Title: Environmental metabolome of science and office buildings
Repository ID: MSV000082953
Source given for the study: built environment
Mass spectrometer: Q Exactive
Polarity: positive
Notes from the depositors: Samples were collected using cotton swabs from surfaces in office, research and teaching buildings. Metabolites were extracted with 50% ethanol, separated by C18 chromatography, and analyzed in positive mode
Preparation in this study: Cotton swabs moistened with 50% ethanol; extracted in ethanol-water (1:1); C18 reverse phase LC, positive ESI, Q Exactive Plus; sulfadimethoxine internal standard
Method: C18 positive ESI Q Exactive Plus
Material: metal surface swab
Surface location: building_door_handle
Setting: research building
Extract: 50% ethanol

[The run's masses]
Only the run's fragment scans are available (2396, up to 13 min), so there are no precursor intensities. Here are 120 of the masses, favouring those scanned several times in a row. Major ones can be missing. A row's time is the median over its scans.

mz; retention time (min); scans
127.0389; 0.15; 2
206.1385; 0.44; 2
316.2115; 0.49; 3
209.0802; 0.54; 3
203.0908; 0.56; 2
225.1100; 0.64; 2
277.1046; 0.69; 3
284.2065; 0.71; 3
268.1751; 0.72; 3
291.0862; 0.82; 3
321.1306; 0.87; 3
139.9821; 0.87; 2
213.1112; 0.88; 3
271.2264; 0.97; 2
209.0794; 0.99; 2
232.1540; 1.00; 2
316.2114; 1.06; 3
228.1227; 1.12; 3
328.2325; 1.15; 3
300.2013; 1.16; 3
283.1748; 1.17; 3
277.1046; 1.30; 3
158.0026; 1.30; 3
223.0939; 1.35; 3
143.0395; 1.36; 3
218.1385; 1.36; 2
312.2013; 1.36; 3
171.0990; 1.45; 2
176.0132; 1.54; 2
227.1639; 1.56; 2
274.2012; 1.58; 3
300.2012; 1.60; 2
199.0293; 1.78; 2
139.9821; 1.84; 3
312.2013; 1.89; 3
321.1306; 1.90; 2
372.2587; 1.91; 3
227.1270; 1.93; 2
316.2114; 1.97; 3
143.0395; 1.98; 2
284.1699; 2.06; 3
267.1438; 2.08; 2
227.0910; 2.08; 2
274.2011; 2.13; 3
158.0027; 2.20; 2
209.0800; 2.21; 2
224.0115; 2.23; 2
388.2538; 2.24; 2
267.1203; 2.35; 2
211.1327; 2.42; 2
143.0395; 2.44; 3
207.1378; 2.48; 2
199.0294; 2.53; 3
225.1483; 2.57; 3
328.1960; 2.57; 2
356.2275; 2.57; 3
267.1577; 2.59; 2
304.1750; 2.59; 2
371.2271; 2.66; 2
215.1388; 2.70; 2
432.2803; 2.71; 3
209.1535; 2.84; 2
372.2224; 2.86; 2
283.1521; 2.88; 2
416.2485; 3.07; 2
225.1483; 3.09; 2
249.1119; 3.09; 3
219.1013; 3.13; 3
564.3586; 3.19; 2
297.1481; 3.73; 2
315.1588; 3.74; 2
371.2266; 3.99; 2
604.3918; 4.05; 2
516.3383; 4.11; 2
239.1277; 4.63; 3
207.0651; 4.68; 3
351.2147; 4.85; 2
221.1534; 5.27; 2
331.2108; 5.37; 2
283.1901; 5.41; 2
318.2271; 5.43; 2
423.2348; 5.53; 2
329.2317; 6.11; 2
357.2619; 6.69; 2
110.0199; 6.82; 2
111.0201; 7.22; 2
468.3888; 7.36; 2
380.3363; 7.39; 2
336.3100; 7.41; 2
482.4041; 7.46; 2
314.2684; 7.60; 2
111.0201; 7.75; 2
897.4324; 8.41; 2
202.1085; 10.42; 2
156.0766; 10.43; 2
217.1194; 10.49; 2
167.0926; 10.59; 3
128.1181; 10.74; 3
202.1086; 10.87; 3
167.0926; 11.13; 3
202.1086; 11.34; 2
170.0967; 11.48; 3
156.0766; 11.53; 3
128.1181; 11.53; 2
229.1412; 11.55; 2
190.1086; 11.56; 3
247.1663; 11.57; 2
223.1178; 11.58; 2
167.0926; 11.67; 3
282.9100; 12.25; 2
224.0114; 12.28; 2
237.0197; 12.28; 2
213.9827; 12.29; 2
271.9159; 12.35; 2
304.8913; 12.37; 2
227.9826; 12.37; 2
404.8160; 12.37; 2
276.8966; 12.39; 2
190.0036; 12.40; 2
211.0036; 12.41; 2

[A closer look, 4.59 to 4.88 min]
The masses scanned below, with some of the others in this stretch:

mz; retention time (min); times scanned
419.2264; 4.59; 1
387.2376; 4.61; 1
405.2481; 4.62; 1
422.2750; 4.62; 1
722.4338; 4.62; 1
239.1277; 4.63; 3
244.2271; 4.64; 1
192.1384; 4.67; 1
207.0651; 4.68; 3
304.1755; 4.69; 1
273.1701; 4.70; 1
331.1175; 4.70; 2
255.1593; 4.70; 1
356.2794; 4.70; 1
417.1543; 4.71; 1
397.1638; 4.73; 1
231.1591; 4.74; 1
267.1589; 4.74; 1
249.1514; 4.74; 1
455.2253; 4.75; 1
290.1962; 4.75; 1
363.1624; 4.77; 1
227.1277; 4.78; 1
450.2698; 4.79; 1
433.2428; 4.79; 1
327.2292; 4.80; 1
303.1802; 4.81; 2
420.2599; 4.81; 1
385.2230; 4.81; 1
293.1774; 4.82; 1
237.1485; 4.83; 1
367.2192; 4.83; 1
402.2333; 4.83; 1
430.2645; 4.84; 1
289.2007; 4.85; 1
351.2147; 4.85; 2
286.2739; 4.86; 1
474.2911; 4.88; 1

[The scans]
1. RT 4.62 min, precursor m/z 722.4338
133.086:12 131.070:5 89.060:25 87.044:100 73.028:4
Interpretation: Low-mass fragments fit 89.060 C4H9O2+, 87.044 C4H7O2+. Possible markers: 89.060 (polyethylene glycol unit). Candidate ion formulas, none certain: C32H68NO14S+, score 0.41. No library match.

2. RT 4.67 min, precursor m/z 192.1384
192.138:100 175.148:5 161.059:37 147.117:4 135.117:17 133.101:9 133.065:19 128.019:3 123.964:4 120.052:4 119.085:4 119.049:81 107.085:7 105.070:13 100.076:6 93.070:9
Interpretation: Ion formula C12H18NO+; adduct and structure open. Estimated probability 1.00.
Peak assignments: 93.070 C7H9+ loss of C5H9NO; 100.076 C5H10NO+ loss of C7H8; 105.070 C8H9+ loss of C4H9NO; 107.085 C8H11+ loss of C4H7NO; 119.049 C8H7O+ loss of C4H11N; 119.085 C9H11+ loss of C3H7NO; 133.065 C9H9O+ loss of C3H9N; 135.117 C10H15+ loss of C2H3NO; 147.117 C11H15+ loss of CH3NO; 192.138 C12H18NO+ (precursor)

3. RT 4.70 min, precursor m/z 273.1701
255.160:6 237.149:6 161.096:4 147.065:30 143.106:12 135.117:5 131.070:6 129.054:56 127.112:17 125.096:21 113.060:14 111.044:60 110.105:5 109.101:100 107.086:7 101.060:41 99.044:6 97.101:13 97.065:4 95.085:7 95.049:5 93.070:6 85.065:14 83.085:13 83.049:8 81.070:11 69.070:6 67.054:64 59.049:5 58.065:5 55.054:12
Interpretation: Best ion formula, uncertain: C14H25O5+. Estimated probability 0.63.
Peak assignments: 55.054 C4H7+; 59.049 C3H7O+; 67.054 C5H7+; 69.070 C5H9+; 81.070 C6H9+ loss of C8H16O5; 83.049 C5H7O+ loss of C9H18O4; 83.085 C6H11+ loss of C8H14O5; 85.065 C5H9O+ loss of C9H16O4; 93.070 C7H9+ loss of C7H16O5; 95.049 C6H7O+ loss of C8H18O4; 95.085 C7H11+ loss of C7H14O5; 97.065 C6H9O+ loss of C8H16O4; 97.101 C7H13+ loss of C7H12O5; 99.044 C5H7O2+ loss of C9H18O3; 101.060 C5H9O2+ loss of C9H16O3; 107.086 C8H11+ loss of C6H14O5; 109.101 C8H13+ loss of C6H12O5; 111.044 C6H7O2+ loss of C8H18O3; 113.060 C6H9O2+ loss of C8H16O3; 125.096 C8H13O+ loss of C6H12O4; 127.112 C8H15O+ loss of C6H10O4; 129.054 C6H9O3+ loss of C8H16O2; 131.070 C6H11O3+ loss of C8H14O2; 135.117 C10H15+ loss of C4H10O5; 143.106 C8H15O2+ loss of C6H10O3; 147.065 C6H11O4+ loss of C8H14O; 161.096 C11H13O+; 237.149 C14H21O3+ loss of 2 H2O

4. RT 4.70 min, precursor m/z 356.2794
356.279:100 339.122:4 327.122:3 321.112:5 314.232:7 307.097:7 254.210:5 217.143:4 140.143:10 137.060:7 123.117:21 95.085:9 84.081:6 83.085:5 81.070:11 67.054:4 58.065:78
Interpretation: C20H38NO4+; most likely C20H37NO4 as [M+H]+. No structure assigned. Estimated probability 0.95. Likely class: Fatty Acyls.
Peak assignments: 58.065 C3H8N+; 67.054 C5H7+; 81.070 C6H9+; 83.085 C6H11+; 84.081 C5H10N+; 95.085 C7H11+; 123.117 C9H15+; 137.060 C8H9O2+; 140.143 C9H18N+; 217.143 C11H21O4+ loss of C9H17N; 254.210 C15H28NO2+ loss of C5H10O2; 314.232 C17H32NO4+ loss of C3H6; 356.279 C20H38NO4+ (precursor)

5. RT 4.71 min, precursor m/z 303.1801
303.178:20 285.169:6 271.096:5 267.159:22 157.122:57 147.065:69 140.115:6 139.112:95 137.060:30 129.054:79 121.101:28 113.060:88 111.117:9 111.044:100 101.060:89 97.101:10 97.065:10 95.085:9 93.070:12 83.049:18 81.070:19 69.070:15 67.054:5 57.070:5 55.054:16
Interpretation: Ion formula C15H27O6+; adduct and structure open. Estimated probability 1.00.
Peak assignments: 55.054 C4H7+; 57.070 C4H9+; 67.054 C5H7+; 69.070 C5H9+; 81.070 C6H9+; 83.049 C5H7O+; 93.070 C7H9+; 95.085 C7H11+; 97.065 C6H9O+; 97.101 C7H13+; 101.060 C5H9O2+; 111.044 C6H7O2+ loss of C9H20O4; 111.117 C8H15+ loss of C7H12O6; 113.060 C6H9O2+ loss of C9H18O4; 121.101 C9H13+ loss of C6H14O6; 129.054 C6H9O3+ loss of C9H18O3; 137.060 C8H9O2+; 139.112 C9H15O+ loss of C6H12O5; 147.065 C6H11O4+ loss of C9H16O2; 157.122 C9H17O2+ loss of C6H10O4; 267.159 C15H23O4+ loss of 2 H2O; 285.169 C15H25O5+ loss of H2O; 303.178 C15H27O6+ (precursor)

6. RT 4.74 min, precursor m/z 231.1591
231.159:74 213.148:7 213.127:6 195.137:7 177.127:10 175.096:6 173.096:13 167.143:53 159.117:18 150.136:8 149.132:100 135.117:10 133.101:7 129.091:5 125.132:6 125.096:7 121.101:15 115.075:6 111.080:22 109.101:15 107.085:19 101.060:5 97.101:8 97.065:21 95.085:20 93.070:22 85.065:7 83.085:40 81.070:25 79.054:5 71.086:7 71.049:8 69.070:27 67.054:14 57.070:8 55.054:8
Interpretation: C12H23O4+; most likely C12H22O4 as [M+H]+. No structure assigned. Estimated probability 0.98. Likely class: Fatty Acyls.
Structure candidates for C12H22O4 [M+H]+, most likely first: Dodecanedioic acid, O=C(O)CCCCCCCCCCC(=O)O, p=0.39; something else, p=0.61
Peak assignments: 55.054 C4H7+ loss of C8H16O4; 57.070 C4H9+ loss of C8H14O4; 67.054 C5H7+ loss of C7H16O4; 69.070 C5H9+ loss of C7H14O4; 71.049 C4H7O+ loss of C8H16O3; 71.086 C5H11+ loss of C7H12O4; 79.054 C6H7+; 81.070 C6H9+ loss of C6H14O4; 83.085 C6H11+ loss of C6H12O4; 85.065 C5H9O+ loss of C7H14O3; 93.070 C7H9+; 95.085 C7H11+ loss of C5H12O4; 97.065 C6H9O+ loss of C6H14O3; 97.101 C7H13+ loss of C5H10O4; 101.060 C5H9O2+ loss of C7H14O2; 107.085 C8H11+; 109.101 C8H13+ loss of C4H10O4; 111.080 C7H11O+ loss of C5H12O3; 115.075 C6H11O2+ loss of C6H12O2; 121.101 C9H13+; 125.096 C8H13O+ loss of C4H10O3; 125.132 C9H17+ loss of C3H6O4; 129.091 C7H13O2+ loss of C5H10O2; 135.117 C10H15+; 149.132 C11H17+; 159.117 C12H15+; 167.143 C11H19O+ loss of CH2O2 + H2O; 175.096 C8H15O4+ loss of C4H8; 177.127 C12H17O+ loss of 3 H2O; 195.137 C12H19O2+ loss of 2 H2O; 213.148 C12H21O3+ loss of H2O; 231.159 C12H23O4+ (precursor)

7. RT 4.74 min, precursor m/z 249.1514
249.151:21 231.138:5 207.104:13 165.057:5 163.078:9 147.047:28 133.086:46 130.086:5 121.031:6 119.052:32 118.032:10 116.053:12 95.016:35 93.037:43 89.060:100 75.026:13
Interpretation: Precursor ion composition C12H25O3S+; no structure assigned.
Peak assignments: 75.026 C3H7S+ loss of C9H18O3; 93.037 C3H9OS+ loss of C9H16O2; 95.016 C2H7O2S+ loss of C10H18O; 119.052 C5H11OS+ loss of C7H14O2; 121.031 C4H9O2S+ loss of C8H16O; 147.047 C6H11O2S+ loss of C6H14O; 163.078 C7H15O2S+ loss of C5H10O; 165.057 C6H13O3S+ loss of C6H12; 207.104 C9H19O3S+ loss of C3H6; 249.151 C12H25O3S+ (precursor)

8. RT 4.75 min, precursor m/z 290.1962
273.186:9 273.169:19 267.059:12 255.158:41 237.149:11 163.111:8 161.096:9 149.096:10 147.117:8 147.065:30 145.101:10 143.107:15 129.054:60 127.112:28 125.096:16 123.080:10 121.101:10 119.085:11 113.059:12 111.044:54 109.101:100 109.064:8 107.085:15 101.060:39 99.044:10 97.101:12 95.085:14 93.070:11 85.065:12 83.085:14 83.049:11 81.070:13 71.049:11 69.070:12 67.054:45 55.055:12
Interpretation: Ion formula C14H28NO5+; adduct and structure open. Estimated probability 0.99.
Peak assignments: 55.055 C4H7+; 67.054 C5H7+; 69.070 C5H9+; 71.049 C4H7O+; 81.070 C6H9+; 83.049 C5H7O+; 83.085 C6H11+; 85.065 C5H9O+; 93.070 C7H9+; 95.085 C7H11+ loss of C7H17NO5; 97.101 C7H13+ loss of C7H15NO5; 99.044 C5H7O2+ loss of C9H21NO3; 101.060 C5H9O2+ loss of C9H19NO3; 107.085 C8H11+; 109.064 C7H9O+; 109.101 C8H13+ loss of C6H15NO5; 111.044 C6H7O2+; 113.059 C6H9O2+ loss of C8H19NO3; 119.085 C9H11+; 121.101 C9H13+; 123.080 C8H11O+; 125.096 C8H13O+ loss of C6H15NO4; 127.112 C8H15O+ loss of C6H13NO4; 129.054 C6H9O3+ loss of C8H19NO2; 143.107 C8H15O2+ loss of C6H13NO3; 145.101 C11H13+; 147.065 C6H11O4+ loss of C8H17NO; 147.117 C11H15+; 149.096 C10H13O+; 161.096 C11H13O+; 163.111 C11H15O+; 255.158 C14H23O4+ loss of H2O + NH3; 273.169 C14H25O5+ loss of NH3

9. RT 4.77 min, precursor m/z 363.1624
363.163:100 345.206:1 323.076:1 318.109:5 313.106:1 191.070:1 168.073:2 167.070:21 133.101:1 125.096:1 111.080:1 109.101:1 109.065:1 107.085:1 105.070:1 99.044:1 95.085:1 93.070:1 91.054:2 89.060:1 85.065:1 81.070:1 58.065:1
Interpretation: Low-mass fragments fit 109.065 C7H9O+, 107.085 C8H11+, 95.085 C7H11+, 91.054 C7H7+, 89.060 C4H9O2+. Candidate ion formulas, none certain: C20H27O4S+, score 0.27. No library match.

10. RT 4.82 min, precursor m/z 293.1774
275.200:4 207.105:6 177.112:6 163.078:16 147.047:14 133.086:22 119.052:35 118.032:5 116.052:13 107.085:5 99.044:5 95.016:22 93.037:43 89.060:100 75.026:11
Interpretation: Candidate ion formulas, none certain: C14H29O4S+, score 0.90. The first would be C14H28O4S as [M+H]+. If C14H29O4S+: assigned product ions: 207.105 C9H19O3S+, 163.078 C7H15O2S+, 147.047 C6H11O2S+, 119.052 C5H11OS+, 107.085 C8H11+, 99.044 C5H7O2+, 95.016 C2H7O2S+, 93.037 C3H9OS+, 75.026 C3H7S+. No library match.

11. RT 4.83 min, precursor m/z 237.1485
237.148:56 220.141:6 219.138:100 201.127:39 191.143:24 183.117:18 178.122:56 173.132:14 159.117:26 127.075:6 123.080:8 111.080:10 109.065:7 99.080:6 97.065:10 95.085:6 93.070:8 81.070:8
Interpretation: C14H21O3+; most likely C14H20O3 as [M+H]+. No structure assigned. Estimated probability 0.94.
Peak assignments: 81.070 C6H9+ loss of C8H12O3; 93.070 C7H9+ loss of C7H12O3; 95.085 C7H11+ loss of C7H10O3; 97.065 C6H9O+ loss of C8H12O2; 99.080 C6H11O+ loss of C8H10O2; 109.065 C7H9O+ loss of C7H12O2; 111.080 C7H11O+ loss of C7H10O2; 123.080 C8H11O+ loss of C6H10O2; 127.075 C7H11O2+ loss of C7H10O; 159.117 C12H15+ loss of C2H6O3; 173.132 C13H17+ loss of CH2O2 + H2O; 183.117 C14H15+ loss of 3 H2O; 191.143 C13H19O+ loss of CH2O2; 201.127 C14H17O+ loss of 2 H2O; 219.138 C14H19O2+ loss of H2O; 237.148 C14H21O3+ (precursor)

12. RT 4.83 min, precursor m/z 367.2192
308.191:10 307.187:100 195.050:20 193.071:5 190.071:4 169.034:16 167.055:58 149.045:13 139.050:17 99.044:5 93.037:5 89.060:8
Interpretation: Low-mass fragments fit 149.045 C5H9O5+, 139.050 C6H7N2O2+, 89.060 C4H9O2+. No formula scored well. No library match.

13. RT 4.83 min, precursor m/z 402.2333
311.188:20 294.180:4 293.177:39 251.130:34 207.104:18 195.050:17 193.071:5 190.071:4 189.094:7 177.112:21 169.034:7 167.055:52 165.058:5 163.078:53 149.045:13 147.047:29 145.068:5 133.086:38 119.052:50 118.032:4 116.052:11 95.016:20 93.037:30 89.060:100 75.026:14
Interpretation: Low-mass fragments fit 149.045 C5H9O5+, 89.060 C4H9O2+. Possible markers: 89.060 (polyethylene glycol unit). No formula scored well. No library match.

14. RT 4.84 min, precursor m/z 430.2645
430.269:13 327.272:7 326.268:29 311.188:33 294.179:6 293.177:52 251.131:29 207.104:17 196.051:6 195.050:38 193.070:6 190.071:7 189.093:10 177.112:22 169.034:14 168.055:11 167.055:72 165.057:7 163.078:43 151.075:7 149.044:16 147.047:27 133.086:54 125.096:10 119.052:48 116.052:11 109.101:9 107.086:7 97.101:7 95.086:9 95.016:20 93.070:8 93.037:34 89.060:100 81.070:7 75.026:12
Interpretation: Best ion formula, uncertain: C18H40NO10+. This spectrum alone may not be enough to confirm it.

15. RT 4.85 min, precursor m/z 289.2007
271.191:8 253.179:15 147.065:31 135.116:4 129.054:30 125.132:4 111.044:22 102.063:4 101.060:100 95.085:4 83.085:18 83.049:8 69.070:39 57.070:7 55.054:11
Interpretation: C15H29O5+; most likely C15H28O5 as [M+H]+. No structure assigned. Estimated probability 0.99.
Structure candidates for C15H28O5 [M+H]+, most likely first: 6-(9-hydroxynonoxy)-6-oxohexanoic acid, O=C(O)CCCCC(=O)OCCCCCCCCCO, p=0.25; something else, p=0.75
Peak assignments: 55.054 C4H7+; 57.070 C4H9+; 69.070 C5H9+; 83.049 C5H7O+; 83.085 C6H11+; 95.085 C7H11+ loss of C8H18O5; 101.060 C5H9O2+ loss of C10H20O3; 111.044 C6H7O2+; 125.132 C9H17+ loss of C6H12O5; 129.054 C6H9O3+ loss of C9H20O2; 135.116 C10H15+; 147.065 C6H11O4+ loss of C9H18O; 253.179 C15H25O3+ loss of 2 H2O; 271.191 C15H27O4+ loss of H2O

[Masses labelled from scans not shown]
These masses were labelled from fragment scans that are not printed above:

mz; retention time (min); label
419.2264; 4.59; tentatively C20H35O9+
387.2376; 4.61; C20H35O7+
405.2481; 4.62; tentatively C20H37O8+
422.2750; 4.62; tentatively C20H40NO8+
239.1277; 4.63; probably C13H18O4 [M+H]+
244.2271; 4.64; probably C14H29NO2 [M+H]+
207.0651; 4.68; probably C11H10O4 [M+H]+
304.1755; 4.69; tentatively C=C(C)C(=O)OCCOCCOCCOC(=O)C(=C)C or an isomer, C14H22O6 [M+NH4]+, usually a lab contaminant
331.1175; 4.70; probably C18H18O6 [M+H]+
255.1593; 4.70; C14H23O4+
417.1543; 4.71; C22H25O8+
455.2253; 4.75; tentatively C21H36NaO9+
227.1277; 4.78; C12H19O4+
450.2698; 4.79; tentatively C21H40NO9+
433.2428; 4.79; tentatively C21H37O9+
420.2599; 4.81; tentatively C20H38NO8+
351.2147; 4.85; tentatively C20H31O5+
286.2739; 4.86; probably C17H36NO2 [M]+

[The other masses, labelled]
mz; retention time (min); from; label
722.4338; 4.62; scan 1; not assigned
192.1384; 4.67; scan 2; C12H18NO+
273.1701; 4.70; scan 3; tentatively C14H25O5+
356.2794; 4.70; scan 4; probably C20H37NO4 [M+H]+
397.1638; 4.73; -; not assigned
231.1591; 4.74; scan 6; probably C12H22O4 [M+H]+
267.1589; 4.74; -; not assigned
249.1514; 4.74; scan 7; C12H25O3S+
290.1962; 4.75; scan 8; C14H28NO5+
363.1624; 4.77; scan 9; not assigned
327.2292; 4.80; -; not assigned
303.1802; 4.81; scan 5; C15H27O6+
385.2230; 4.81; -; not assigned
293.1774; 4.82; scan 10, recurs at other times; not assigned (perhaps background, or a peak's tail)
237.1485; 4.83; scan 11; probably C14H20O3 [M+H]+
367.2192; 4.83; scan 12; not assigned
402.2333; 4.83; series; likely an ethoxylated polymer, in a series with steps of C2H4O
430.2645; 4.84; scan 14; tentatively C18H40NO10+
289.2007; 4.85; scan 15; probably C15H28O5 [M+H]+
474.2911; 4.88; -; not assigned